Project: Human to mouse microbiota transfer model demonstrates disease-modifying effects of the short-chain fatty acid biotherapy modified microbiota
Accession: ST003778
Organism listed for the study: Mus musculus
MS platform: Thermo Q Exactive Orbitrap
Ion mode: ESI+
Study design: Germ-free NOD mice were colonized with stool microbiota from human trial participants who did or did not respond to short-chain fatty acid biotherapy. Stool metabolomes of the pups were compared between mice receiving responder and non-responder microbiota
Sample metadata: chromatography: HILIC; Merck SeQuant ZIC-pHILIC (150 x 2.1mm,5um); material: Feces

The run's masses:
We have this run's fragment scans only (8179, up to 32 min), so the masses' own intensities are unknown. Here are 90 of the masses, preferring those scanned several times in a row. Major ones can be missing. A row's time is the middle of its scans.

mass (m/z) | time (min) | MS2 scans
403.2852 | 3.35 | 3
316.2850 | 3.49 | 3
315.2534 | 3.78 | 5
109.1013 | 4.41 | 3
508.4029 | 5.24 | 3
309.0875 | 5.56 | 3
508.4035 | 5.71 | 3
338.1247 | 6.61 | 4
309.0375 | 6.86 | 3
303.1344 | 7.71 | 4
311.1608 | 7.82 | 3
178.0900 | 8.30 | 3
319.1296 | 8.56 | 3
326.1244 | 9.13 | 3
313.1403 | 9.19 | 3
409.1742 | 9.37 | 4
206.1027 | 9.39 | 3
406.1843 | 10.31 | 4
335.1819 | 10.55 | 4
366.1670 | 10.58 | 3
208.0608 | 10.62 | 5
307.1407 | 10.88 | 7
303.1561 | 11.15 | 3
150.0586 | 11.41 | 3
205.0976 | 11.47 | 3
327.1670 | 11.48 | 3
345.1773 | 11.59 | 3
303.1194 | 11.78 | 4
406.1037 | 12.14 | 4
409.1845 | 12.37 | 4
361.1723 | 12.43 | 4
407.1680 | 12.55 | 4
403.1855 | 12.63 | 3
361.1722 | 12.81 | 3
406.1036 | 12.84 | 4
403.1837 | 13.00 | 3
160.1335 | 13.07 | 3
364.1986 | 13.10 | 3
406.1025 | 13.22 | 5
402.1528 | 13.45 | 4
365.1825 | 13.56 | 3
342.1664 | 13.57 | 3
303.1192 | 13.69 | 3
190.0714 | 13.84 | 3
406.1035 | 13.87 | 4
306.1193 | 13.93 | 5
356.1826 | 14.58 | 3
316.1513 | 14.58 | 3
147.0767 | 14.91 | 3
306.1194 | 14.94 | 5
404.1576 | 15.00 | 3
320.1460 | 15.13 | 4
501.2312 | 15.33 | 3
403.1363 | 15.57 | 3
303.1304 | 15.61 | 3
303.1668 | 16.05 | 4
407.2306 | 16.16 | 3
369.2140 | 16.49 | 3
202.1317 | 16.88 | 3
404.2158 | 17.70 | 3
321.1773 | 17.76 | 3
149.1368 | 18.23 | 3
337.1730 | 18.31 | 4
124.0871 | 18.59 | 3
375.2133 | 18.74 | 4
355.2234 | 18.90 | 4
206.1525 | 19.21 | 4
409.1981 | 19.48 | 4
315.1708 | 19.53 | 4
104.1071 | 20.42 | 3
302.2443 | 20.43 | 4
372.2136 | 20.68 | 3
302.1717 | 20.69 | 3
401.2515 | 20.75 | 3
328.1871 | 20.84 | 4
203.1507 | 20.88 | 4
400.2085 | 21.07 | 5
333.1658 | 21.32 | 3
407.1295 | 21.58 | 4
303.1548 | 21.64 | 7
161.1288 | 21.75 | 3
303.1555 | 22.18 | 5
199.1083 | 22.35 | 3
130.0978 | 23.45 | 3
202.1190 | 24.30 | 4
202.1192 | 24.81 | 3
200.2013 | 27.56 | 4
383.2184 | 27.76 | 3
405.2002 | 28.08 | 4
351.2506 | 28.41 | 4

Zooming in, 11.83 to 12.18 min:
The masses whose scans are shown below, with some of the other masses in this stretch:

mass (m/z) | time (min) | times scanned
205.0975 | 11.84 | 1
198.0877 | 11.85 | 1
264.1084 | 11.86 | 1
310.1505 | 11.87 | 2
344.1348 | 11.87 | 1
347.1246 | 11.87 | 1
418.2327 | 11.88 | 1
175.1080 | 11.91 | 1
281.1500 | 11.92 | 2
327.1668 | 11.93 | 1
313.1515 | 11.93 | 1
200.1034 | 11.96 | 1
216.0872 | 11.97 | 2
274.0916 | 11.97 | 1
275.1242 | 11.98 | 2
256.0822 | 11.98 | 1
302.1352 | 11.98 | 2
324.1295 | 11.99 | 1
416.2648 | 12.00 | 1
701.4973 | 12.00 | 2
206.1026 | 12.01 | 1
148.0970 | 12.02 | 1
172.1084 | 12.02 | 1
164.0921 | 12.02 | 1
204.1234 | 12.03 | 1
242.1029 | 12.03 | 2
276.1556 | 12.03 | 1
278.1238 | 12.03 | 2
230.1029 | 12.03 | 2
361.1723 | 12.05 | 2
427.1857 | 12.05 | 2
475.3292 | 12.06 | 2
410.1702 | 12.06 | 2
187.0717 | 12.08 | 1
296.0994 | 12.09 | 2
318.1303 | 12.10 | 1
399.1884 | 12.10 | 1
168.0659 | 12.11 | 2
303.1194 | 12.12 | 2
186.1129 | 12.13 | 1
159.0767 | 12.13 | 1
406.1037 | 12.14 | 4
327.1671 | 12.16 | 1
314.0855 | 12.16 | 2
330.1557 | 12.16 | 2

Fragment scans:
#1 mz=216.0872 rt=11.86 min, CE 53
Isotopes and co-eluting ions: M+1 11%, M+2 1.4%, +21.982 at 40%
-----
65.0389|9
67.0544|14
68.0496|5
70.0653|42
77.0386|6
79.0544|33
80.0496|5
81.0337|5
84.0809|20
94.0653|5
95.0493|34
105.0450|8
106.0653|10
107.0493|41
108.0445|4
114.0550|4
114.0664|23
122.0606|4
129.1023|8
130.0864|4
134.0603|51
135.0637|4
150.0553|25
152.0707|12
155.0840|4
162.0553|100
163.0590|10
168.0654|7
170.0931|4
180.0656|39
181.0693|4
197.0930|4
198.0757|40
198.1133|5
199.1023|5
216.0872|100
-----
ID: Ion C9H14NO5+, likely [M+H]+ of C9H13NO5; structure open.
Peak assignments: 65.0389 = C5H5+; 67.0544 = C5H7+; 68.0496 = C4H6N+; 70.0653 = C4H8N+; 77.0386 = C6H5+; 79.0544 = C6H7+; 80.0496 = C5H6N+; 81.0337 = C5H5O+; 84.0809 = C5H10N+; 94.0653 = C6H8N+; 95.0493 = C6H7O+; 106.0653 = C7H8N+; 107.0493 = C7H7O+; 108.0445 = C6H6NO+; 114.0550 = C5H8NO2+; 130.0864 = C6H12NO2+; 134.0603 = C8H8NO+; 150.0553 = C8H8NO2+; 152.0707 = C8H10NO2+; 162.0553 = C9H8NO2+; 168.0654 = C8H10NO3+; 180.0656 = C9H10NO3+; 198.0757 = C9H12NO4+; 216.0872 = precursor

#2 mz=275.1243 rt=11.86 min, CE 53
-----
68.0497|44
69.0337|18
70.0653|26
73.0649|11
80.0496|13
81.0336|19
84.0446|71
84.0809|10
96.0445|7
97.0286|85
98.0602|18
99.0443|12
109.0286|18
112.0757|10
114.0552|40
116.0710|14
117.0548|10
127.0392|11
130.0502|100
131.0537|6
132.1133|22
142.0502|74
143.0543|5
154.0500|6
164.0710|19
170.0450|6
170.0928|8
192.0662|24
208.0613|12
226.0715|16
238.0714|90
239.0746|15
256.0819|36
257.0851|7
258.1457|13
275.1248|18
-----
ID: Ion formula C11H19N2O6+; adduct and structure open.
Peak assignments: 68.0497 = C4H6N+; 69.0337 = C4H5O+; 70.0653 = C4H8N+; 73.0649 = C4H9O+; 80.0496 = C5H6N+; 81.0336 = C5H5O+; 84.0446 = C4H6NO+; 84.0809 = C5H10N+; 96.0445 = C5H6NO+; 97.0286 = C5H5O2+; 98.0602 = C5H8NO+; 99.0443 = C5H7O2+; 109.0286 = C6H5O2+; 112.0757 = C6H10NO+; 114.0552 = C5H8NO2+; 116.0710 = C5H10NO2+; 117.0548 = C5H9O3+; 127.0392 = C6H7O3+; 130.0502 = C5H8NO3+; 142.0502 = C6H8NO3+; 154.0500 = C7H8NO3+; 164.0710 = C9H10NO2+; 170.0450 = C7H8NO4+; 192.0662 = C10H10NO3+; 208.0613 = C10H10NO4+; 226.0715 = C10H12NO5+; 275.1248 = precursor

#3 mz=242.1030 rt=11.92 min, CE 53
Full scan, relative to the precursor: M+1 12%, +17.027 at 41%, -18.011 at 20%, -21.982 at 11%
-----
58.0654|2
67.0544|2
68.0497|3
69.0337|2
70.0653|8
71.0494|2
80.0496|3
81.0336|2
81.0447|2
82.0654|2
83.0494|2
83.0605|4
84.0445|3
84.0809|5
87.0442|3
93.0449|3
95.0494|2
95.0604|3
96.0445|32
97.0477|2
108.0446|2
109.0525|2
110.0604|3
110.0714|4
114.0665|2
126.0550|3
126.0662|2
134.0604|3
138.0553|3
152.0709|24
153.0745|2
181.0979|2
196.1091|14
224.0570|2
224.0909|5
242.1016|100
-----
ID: Formula candidates: C11H16NO5+ 0.86. The first would be C11H15NO5 as [M+H]+. Assuming C11H16NO5+: assigned product ions: 152.0709 C8H10NO2+, 138.0553 C7H8NO2+, 134.0604 C8H8NO+, 126.0550 C6H8NO2+, 110.0604 C6H8NO+, 108.0446 C6H6NO+, 96.0445 C5H6NO+, 95.0494 C6H7O+, 87.0442 C4H7O2+, 84.0809 C5H10N+, 84.0445 C4H6NO+, 83.0494 C5H7O+, 82.0654 C5H8N+, 81.0336 C5H5O+, 80.0496 C5H6N+, 71.0494 C4H7O+, 70.0653 C4H8N+, 69.0337 C4H5O+, 68.0497 C4H6N+, 67.0544 C5H7+, 58.0654 C3H8N+. Neutral losses: C5H8O4 to 110.0604, C6H10O4 to 96.0445.

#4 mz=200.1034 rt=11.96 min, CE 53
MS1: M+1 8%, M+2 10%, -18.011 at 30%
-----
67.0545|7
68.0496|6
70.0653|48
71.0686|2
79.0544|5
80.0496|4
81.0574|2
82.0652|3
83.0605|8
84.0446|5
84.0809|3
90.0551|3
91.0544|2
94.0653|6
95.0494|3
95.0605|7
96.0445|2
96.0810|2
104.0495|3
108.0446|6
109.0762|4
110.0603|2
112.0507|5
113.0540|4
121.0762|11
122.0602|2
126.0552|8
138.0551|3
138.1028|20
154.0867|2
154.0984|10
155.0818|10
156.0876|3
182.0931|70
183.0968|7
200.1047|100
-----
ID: Ion formula C8H14N3O3+; adduct and structure open.
Peak assignments: 67.0545 = C5H7+; 68.0496 = C4H6N+; 70.0653 = C4H8N+; 79.0544 = C6H7+; 80.0496 = C5H6N+; 82.0652 = C5H8N+; 83.0605 = C4H7N2+; 84.0446 = C4H6NO+; 84.0809 = C5H10N+; 94.0653 = C6H8N+; 95.0494 = C6H7O+; 95.0605 = C5H7N2+; 104.0495 = C7H6N+; 108.0446 = C6H6NO+; 109.0762 = C6H9N2+; 112.0507 = C4H6N3O+; 121.0762 = C7H9N2+; 126.0552 = C6H8NO2+; 138.1028 = C7H12N3+; 154.0984 = C7H12N3O+; 155.0818 = C7H11N2O2+; 182.0931 = C8H12N3O2+; 200.1047 = precursor

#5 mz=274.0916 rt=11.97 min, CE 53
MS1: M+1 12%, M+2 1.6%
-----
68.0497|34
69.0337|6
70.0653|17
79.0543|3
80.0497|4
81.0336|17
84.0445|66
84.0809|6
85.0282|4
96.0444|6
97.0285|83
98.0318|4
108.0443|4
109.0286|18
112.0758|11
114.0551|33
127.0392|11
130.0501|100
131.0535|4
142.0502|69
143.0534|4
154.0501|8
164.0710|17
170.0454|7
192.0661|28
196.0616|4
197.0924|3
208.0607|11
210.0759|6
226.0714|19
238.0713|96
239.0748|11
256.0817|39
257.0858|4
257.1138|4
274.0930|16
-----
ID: Ion formula C11H16NO7+; adduct and structure open.
Possible structures for C11H17NO8 [M+H-H2O]+ (probability): 0.12 N-Fructosyl pyroglutamate, O=C(O)C1CCC(=O)N1CC1(O)OC(CO)C(O)C1O; 0.07 O=C(O)C1CCC(=O)N1CC1(O)OCC(O)C(O)C1O; 0.04 O=C(CN1C(=O)CCC1C(=O)O)C(O)C(O)C(O)CO; 0.77 none of these
Peak assignments: 68.0497 = C4H6N+; 69.0337 = C4H5O+; 70.0653 = C4H8N+; 81.0336 = C5H5O+; 84.0445 = C4H6NO+; 84.0809 = C5H10N+; 96.0444 = C5H6NO+; 97.0285 = C5H5O2+; 109.0286 = C6H5O2+; 112.0758 = C6H10NO+; 114.0551 = C5H8NO2+; 127.0392 = C6H7O3+; 130.0501 = C5H8NO3+; 142.0502 = C6H8NO3+; 154.0501 = C7H8NO3+; 164.0710 = C9H10NO2+; 170.0454 = C7H8NO4+; 192.0661 = C10H10NO3+; 208.0607 = C10H10NO4+; 210.0759 = C10H12NO4+; 226.0714 = C10H12NO5+; 238.0713 = C11H12NO5+; 256.0817 = C11H14NO6+; 274.0930 = precursor

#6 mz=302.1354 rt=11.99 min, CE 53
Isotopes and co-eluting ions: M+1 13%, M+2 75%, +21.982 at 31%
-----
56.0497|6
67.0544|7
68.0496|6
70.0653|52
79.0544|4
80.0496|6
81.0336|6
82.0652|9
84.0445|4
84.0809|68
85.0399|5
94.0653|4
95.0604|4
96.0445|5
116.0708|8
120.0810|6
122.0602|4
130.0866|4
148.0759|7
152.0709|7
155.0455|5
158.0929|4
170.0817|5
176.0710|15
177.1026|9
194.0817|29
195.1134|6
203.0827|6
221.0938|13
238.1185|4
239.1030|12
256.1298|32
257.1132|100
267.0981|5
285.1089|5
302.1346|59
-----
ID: Ion formula C12H20N3O6+; adduct and structure open.
Peak assignments: 56.0497 = C3H6N+; 67.0544 = C5H7+; 68.0496 = C4H6N+; 70.0653 = C4H8N+; 80.0496 = C5H6N+; 81.0336 = C5H5O+; 82.0652 = C5H8N+; 84.0445 = C4H6NO+; 84.0809 = C5H10N+; 85.0399 = C3H5N2O+; 96.0445 = C5H6NO+; 116.0708 = C5H10NO2+; 120.0810 = C8H10N+; 148.0759 = C9H10NO+; 152.0709 = C8H10NO2+; 155.0455 = C6H7N2O3+; 158.0929 = C6H12N3O2+; 170.0817 = C8H12NO3+; 176.0710 = C10H10NO2+; 177.1026 = C10H13N2O+; 194.0817 = C10H12NO3+; 195.1134 = C10H15N2O2+; 203.0827 = C11H11N2O2+; 238.1185 = C11H16N3O3+; 239.1030 = C11H15N2O4+; 256.1298 = C11H18N3O4+; 257.1132 = C11H17N2O5+; 267.0981 = C12H15N2O5+; 285.1089 = C12H17N2O6+; 302.1346 = precursor

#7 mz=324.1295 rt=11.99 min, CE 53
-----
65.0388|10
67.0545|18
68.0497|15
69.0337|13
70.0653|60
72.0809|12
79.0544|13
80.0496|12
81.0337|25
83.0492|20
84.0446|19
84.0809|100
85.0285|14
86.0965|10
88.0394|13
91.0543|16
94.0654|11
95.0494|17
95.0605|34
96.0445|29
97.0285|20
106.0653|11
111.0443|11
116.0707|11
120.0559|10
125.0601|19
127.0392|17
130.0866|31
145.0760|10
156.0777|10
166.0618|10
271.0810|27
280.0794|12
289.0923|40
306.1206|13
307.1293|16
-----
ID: Ion formula C12H22NO9+; adduct and structure open. This ion alone may not settle the call.
Peak assignments: 65.0388 = C5H5+; 67.0545 = C5H7+; 68.0497 = C4H6N+; 69.0337 = C4H5O+; 70.0653 = C4H8N+; 72.0809 = C4H10N+; 79.0544 = C6H7+; 80.0496 = C5H6N+; 81.0337 = C5H5O+; 83.0492 = C5H7O+; 84.0446 = C4H6NO+; 84.0809 = C5H10N+; 85.0285 = C4H5O2+; 86.0965 = C5H12N+; 88.0394 = C3H6NO2+; 91.0543 = C7H7+; 94.0654 = C6H8N+; 95.0494 = C6H7O+; 96.0445 = C5H6NO+; 97.0285 = C5H5O2+; 106.0653 = C7H8N+; 111.0443 = C6H7O2+; 116.0707 = C5H10NO2+; 125.0601 = C7H9O2+; 127.0392 = C6H7O3+; 130.0866 = C6H12NO2+; 271.0810 = C12H15O7+; 289.0923 = C12H17O8+

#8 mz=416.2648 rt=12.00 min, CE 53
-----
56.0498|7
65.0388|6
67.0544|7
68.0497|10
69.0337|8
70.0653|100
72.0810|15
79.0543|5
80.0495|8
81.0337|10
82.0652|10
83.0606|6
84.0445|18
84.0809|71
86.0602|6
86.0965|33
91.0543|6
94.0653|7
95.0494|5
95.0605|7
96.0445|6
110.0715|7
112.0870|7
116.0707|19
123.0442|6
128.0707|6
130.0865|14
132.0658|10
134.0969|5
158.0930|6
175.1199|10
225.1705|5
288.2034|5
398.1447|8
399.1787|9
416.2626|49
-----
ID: Ion formula probably C21H38NO7+. This spectrum alone may not be enough to confirm it. The spectrum may be mixed.
Peak assignments: 65.0388 = C5H5+; 67.0544 = C5H7+; 69.0337 = C4H5O+; 79.0543 = C6H7+; 81.0337 = C5H5O+; 91.0543 = C7H7+; 95.0494 = C6H7O+; 123.0442 = C7H7O2+; 416.2626 = precursor

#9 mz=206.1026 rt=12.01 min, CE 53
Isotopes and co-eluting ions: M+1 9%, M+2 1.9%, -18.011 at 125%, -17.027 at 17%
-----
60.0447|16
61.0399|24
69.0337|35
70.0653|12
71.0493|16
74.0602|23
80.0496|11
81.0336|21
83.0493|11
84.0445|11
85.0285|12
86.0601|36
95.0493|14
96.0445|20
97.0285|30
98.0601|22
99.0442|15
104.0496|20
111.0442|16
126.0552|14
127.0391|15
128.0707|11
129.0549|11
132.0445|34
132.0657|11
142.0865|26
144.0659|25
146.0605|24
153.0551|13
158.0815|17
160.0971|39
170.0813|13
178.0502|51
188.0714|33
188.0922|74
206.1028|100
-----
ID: Ion formula C8H16NO5+; adduct and structure open.
Peak assignments: 60.0447 = C2H6NO+; 69.0337 = C4H5O+; 70.0653 = C4H8N+; 71.0493 = C4H7O+; 74.0602 = C3H8NO+; 80.0496 = C5H6N+; 81.0336 = C5H5O+; 83.0493 = C5H7O+; 84.0445 = C4H6NO+; 85.0285 = C4H5O2+; 86.0601 = C4H8NO+; 95.0493 = C6H7O+; 96.0445 = C5H6NO+; 97.0285 = C5H5O2+; 98.0601 = C5H8NO+; 99.0442 = C5H7O2+; 104.0496 = C7H6N+; 111.0442 = C6H7O2+; 126.0552 = C6H8NO2+; 127.0391 = C6H7O3+; 128.0707 = C6H10NO2+; 129.0549 = C6H9O3+; 132.0657 = C5H10NO3+; 142.0865 = C7H12NO2+; 144.0659 = C6H10NO3+; 153.0551 = C8H9O3+; 158.0815 = C7H12NO3+; 160.0971 = C7H14NO3+; 170.0813 = C8H12NO3+; 188.0922 = C8H14NO4+; 206.1028 = precursor

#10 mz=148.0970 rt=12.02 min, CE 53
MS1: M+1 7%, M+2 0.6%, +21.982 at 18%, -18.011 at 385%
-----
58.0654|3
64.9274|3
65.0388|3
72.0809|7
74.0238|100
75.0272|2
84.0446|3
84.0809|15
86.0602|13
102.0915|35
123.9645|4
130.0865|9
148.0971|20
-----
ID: Level 3: C6H13NO3 | [M+H]+ | Hydroxyisoleucine or isomer | OC(C)C(C)C(N)C(=O)O.
Peak assignments: 58.0654 = C3H8N+; 74.0238 = C2H4NO2+; 84.0809 = C5H10N+; 102.0915 = C5H12NO+; 130.0865 = C6H12NO2+; 148.0971 = precursor

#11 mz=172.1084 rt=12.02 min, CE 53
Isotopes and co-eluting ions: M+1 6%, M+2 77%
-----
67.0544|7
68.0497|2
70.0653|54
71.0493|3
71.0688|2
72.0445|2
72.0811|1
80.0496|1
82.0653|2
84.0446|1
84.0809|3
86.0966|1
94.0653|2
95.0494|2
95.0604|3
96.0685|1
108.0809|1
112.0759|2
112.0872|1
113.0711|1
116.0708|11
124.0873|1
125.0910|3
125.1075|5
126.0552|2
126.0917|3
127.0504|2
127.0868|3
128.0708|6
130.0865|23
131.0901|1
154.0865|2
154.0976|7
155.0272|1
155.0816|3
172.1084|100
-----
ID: Ion C7H14N3O2+, likely [M+H]+ of C7H13N3O2; structure open.
Possible structures for C7H13N3O2 [M+H]+ (probability): 0.21 2-(1-carbamimidoylpyrrolidin-2-yl)acetic acid, N=C(N)N1CCCC1CC(=O)O; 0.79 none of these
Peak assignments: 67.0544 = C5H7+; 70.0653 = C4H8N+; 71.0493 = C4H7O+; 84.0809 = C5H10N+; 94.0653 = C6H8N+; 95.0604 = C5H7N2+; 116.0708 = C5H10NO2+; 127.0868 = C6H11N2O+; 128.0708 = C6H10NO2+; 130.0865 = C6H12NO2+; 154.0976 = C7H12N3O+; 155.0816 = C7H11N2O2+; 172.1084 = precursor

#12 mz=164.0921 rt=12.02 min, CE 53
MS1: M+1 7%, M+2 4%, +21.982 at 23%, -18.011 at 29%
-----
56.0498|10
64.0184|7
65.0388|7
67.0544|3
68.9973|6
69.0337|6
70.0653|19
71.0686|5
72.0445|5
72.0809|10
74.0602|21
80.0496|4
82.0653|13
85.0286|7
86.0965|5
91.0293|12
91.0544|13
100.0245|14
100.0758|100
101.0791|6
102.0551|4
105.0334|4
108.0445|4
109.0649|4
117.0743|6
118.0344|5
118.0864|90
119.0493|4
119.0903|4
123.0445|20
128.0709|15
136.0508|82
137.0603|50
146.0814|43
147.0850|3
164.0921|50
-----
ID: Ion formula C6H14NO4+; adduct and structure open.
Peak assignments: 56.0498 = C3H6N+; 64.0184 = C4H2N+; 65.0388 = C5H5+; 68.9973 = C3HO2+; 69.0337 = C4H5O+; 70.0653 = C4H8N+; 72.0445 = C3H6NO+; 72.0809 = C4H10N+; 74.0602 = C3H8NO+; 82.0653 = C5H8N+; 85.0286 = C4H5O2+; 86.0965 = C5H12N+; 100.0758 = C5H10NO+; 102.0551 = C4H8NO2+; 118.0864 = C5H12NO2+; 128.0709 = C6H10NO2+; 146.0814 = C6H12NO3+; 164.0921 = precursor

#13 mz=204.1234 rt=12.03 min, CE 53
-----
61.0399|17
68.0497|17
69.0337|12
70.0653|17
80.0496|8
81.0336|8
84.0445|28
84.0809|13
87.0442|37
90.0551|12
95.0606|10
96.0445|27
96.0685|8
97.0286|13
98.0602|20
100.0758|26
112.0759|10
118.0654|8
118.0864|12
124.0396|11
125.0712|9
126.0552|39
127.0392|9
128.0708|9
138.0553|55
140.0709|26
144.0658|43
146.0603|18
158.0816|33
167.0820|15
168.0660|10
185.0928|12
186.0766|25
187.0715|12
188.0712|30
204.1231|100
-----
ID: Ion formula C9H18NO4+; adduct and structure open.
Peak assignments: 68.0497 = C4H6N+; 69.0337 = C4H5O+; 70.0653 = C4H8N+; 80.0496 = C5H6N+; 81.0336 = C5H5O+; 84.0445 = C4H6NO+; 84.0809 = C5H10N+; 87.0442 = C4H7O2+; 90.0551 = C3H8NO2+; 96.0445 = C5H6NO+; 97.0286 = C5H5O2+; 98.0602 = C5H8NO+; 100.0758 = C5H10NO+; 112.0759 = C6H10NO+; 118.0654 = C8H8N+; 118.0864 = C5H12NO2+; 124.0396 = C6H6NO2+; 126.0552 = C6H8NO2+; 127.0392 = C6H7O3+; 128.0708 = C6H10NO2+; 138.0553 = C7H8NO2+; 140.0709 = C7H10NO2+; 144.0658 = C6H10NO3+; 158.0816 = C7H12NO3+; 204.1231 = precursor

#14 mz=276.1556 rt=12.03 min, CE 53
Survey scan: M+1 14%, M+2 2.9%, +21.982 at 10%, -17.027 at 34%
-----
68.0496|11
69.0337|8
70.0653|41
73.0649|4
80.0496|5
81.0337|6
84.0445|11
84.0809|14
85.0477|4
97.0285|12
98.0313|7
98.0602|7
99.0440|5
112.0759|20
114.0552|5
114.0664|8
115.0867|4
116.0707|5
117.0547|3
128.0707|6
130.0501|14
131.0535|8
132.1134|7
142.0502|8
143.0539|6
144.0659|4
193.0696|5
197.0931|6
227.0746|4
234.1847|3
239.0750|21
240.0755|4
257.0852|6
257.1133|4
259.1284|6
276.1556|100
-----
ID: Ion formula probably C11H22N3O5+.
Peak assignments: 68.0496 = C4H6N+; 69.0337 = C4H5O+; 70.0653 = C4H8N+; 73.0649 = C4H9O+; 80.0496 = C5H6N+; 81.0337 = C5H5O+; 84.0445 = C4H6NO+; 84.0809 = C5H10N+; 97.0285 = C5H5O2+; 98.0602 = C5H8NO+; 99.0440 = C5H7O2+; 112.0759 = C6H10NO+; 114.0552 = C5H8NO2+; 114.0664 = C4H8N3O+; 115.0867 = C5H11N2O+; 116.0707 = C5H10NO2+; 117.0547 = C5H9O3+; 128.0707 = C6H10NO2+; 130.0501 = C5H8NO3+; 132.1134 = C5H14N3O+; 142.0502 = C6H8NO3+; 144.0659 = C6H10NO3+; 197.0931 = C9H13N2O3+; 259.1284 = C11H19N2O5+; 276.1556 = precursor

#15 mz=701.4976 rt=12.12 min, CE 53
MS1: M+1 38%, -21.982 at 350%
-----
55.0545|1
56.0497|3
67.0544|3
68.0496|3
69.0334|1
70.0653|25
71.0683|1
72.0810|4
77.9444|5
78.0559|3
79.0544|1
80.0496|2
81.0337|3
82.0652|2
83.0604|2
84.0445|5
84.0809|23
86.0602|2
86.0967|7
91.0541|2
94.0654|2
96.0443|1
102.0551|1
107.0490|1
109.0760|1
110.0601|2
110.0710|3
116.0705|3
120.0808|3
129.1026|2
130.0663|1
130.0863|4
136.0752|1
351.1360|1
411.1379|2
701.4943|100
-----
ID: Fragments with one fitting formula: 130.0863 C6H12NO2+, 129.1026 C6H13N2O+, 120.0808 C8H10N+, 116.0705 C5H10NO2+, 110.0710 C5H8N3+, 110.0601 C6H8NO+, 109.0760 C6H9N2+, 102.0551 C4H8NO2+, 96.0443 C5H6NO+, 94.0654 C6H8N+, 91.0541 C7H7+, 86.0967 C5H12N+, 86.0602 C4H8NO+, 84.0809 C5H10N+, 84.0445 C4H6NO+, 83.0604 C4H7N2+, 82.0652 C5H8N+, 81.0337 C5H5O+, 80.0496 C5H6N+, 79.0544 C6H7+, 72.0810 C4H10N+, 70.0653 C4H8N+, 68.0496 C4H6N+, 67.0544 C5H7+, 56.0497 C3H6N+.

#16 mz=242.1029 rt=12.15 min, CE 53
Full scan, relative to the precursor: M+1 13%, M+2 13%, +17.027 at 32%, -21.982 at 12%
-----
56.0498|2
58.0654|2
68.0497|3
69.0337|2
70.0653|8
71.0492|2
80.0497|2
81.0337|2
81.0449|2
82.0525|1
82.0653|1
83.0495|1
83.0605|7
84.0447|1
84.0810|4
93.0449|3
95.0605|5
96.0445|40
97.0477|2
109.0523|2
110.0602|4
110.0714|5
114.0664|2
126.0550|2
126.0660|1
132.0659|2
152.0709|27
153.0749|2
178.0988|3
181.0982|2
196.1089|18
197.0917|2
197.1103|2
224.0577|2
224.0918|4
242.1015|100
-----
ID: Neutral losses: H2O to 224.0918, C6H10O4 to 96.0445. Fragments with one fitting formula: 152.0709 C8H10NO2+, 126.0550 C6H8NO2+, 114.0664 C4H8N3O+, 110.0714 C5H8N3+, 110.0602 C6H8NO+, 96.0445 C5H6NO+, 95.0605 C5H7N2+, 93.0449 C5H5N2+, 84.0810 C5H10N+, 83.0605 C4H7N2+, 81.0449 C4H5N2+, 81.0337 C5H5O+, 80.0497 C5H6N+, 70.0653 C4H8N+, 68.0497 C4H6N+.

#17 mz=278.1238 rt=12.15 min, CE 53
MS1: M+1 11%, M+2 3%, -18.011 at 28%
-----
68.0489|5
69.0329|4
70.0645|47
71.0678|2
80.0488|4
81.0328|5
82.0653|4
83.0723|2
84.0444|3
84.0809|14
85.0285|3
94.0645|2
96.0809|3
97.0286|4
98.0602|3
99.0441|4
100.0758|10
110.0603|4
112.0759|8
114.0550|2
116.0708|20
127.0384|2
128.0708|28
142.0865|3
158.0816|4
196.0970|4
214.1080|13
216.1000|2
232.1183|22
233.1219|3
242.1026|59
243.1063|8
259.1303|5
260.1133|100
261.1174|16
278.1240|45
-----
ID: Ion C11H20NO7+, likely [M+H]+ of C11H19NO7; structure open. Class: Carboxylic acids and derivatives.
Possible structures for C11H19NO7 [M+H]+ (probability): 0.16 O=C(CN1CCCC1C(=O)O)C(O)C(O)C(O)CO; 0.15 N-(1-Deoxy-1-fructosyl)proline, O=C(O)C1CCCN1CC1(O)OC(CO)C(O)C1O; 0.09 O=C(O)C1CCCN1CC1(O)OCC(O)C(O)C1O; 0.60 none of these
Peak assignments: 68.0489 = C4H6N+; 69.0329 = C4H5O+; 70.0645 = C4H8N+; 81.0328 = C5H5O+; 84.0809 = C5H10N+; 97.0286 = C5H5O2+; 99.0441 = C5H7O2+; 100.0758 = C5H10NO+; 112.0759 = C6H10NO+; 116.0708 = C5H10NO2+; 128.0708 = C6H10NO2+; 214.1080 = C10H16NO4+; 232.1183 = C10H18NO5+; 242.1026 = C11H16NO5+; 260.1133 = C11H18NO6+; 278.1240 = precursor

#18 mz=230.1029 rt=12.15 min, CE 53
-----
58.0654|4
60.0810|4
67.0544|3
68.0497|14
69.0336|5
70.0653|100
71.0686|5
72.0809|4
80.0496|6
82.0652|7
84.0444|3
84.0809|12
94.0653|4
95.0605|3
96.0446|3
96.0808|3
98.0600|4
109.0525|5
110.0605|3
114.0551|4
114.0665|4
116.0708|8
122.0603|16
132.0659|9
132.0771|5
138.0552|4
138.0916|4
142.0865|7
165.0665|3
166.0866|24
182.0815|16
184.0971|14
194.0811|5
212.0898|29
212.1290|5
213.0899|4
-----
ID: Ion C10H16NO5+, likely [M+H]+ of C10H15NO5; structure open. The spectrum may be mixed.
Peak assignments: 58.0654 = C3H8N+; 60.0810 = C3H10N+; 68.0497 = C4H6N+; 69.0336 = C4H5O+; 70.0653 = C4H8N+; 80.0496 = C5H6N+; 82.0652 = C5H8N+; 84.0809 = C5H10N+; 94.0653 = C6H8N+; 114.0551 = C5H8NO2+; 116.0708 = C5H10NO2+; 122.0603 = C7H8NO+; 132.0659 = C5H10NO3+; 142.0865 = C7H12NO2+; 166.0866 = C9H12NO2+; 182.0815 = C9H12NO3+; 184.0971 = C9H14NO3+; 194.0811 = C10H12NO3+

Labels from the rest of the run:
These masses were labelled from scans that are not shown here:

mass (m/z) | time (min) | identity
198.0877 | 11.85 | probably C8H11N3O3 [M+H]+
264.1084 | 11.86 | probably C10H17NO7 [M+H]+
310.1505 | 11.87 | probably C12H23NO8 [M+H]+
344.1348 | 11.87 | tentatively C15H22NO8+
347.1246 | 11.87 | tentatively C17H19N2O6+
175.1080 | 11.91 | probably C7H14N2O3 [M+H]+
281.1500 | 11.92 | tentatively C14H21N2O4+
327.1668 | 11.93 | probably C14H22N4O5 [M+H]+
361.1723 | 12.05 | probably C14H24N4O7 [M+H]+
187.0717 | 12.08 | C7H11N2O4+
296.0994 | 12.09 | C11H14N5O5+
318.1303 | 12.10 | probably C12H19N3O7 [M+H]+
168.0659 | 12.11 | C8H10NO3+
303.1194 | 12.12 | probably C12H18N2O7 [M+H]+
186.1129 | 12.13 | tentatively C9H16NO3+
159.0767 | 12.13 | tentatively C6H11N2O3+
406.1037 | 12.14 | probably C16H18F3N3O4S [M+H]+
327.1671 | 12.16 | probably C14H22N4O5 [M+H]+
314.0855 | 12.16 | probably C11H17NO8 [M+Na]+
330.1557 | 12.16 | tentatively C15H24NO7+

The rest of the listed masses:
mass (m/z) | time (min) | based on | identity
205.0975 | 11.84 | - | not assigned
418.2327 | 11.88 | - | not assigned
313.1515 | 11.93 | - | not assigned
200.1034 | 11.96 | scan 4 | C8H14N3O3+
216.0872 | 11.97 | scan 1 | probably C9H13NO5 [M+H]+
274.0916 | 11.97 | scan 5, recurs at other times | C11H16NO7+ (perhaps background, or a peak's tail)
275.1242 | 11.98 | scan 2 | C11H19N2O6+
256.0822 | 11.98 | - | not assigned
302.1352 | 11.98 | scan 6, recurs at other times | C12H20N3O6+ (perhaps background, or a peak's tail)
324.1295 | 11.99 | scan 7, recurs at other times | probably C12H22NO9+ (perhaps background, or a peak's tail)
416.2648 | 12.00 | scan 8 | tentatively C21H38NO7+ (the spectrum may be mixed)
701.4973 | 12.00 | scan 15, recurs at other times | not assigned (perhaps background, or a peak's tail)
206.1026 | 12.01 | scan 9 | C8H16NO5+
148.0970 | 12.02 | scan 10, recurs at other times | tentatively Hydroxyisoleucine or an isomer, C6H13NO3 [M+H]+ (perhaps background, or a peak's tail)
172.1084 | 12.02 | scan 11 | probably C7H13N3O2 [M+H]+
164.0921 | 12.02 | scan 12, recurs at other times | C6H14NO4+ (perhaps background, or a peak's tail)
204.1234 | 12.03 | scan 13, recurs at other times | C9H18NO4+ (perhaps background, or a peak's tail)
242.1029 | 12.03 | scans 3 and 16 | not assigned
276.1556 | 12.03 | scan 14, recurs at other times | tentatively C11H22N3O5+ (perhaps background, or a peak's tail)
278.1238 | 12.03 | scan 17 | probably C11H19NO7 [M+H]+
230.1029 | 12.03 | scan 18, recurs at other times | probably C10H15NO5 [M+H]+ (the spectrum may be mixed) (perhaps background, or a peak's tail)
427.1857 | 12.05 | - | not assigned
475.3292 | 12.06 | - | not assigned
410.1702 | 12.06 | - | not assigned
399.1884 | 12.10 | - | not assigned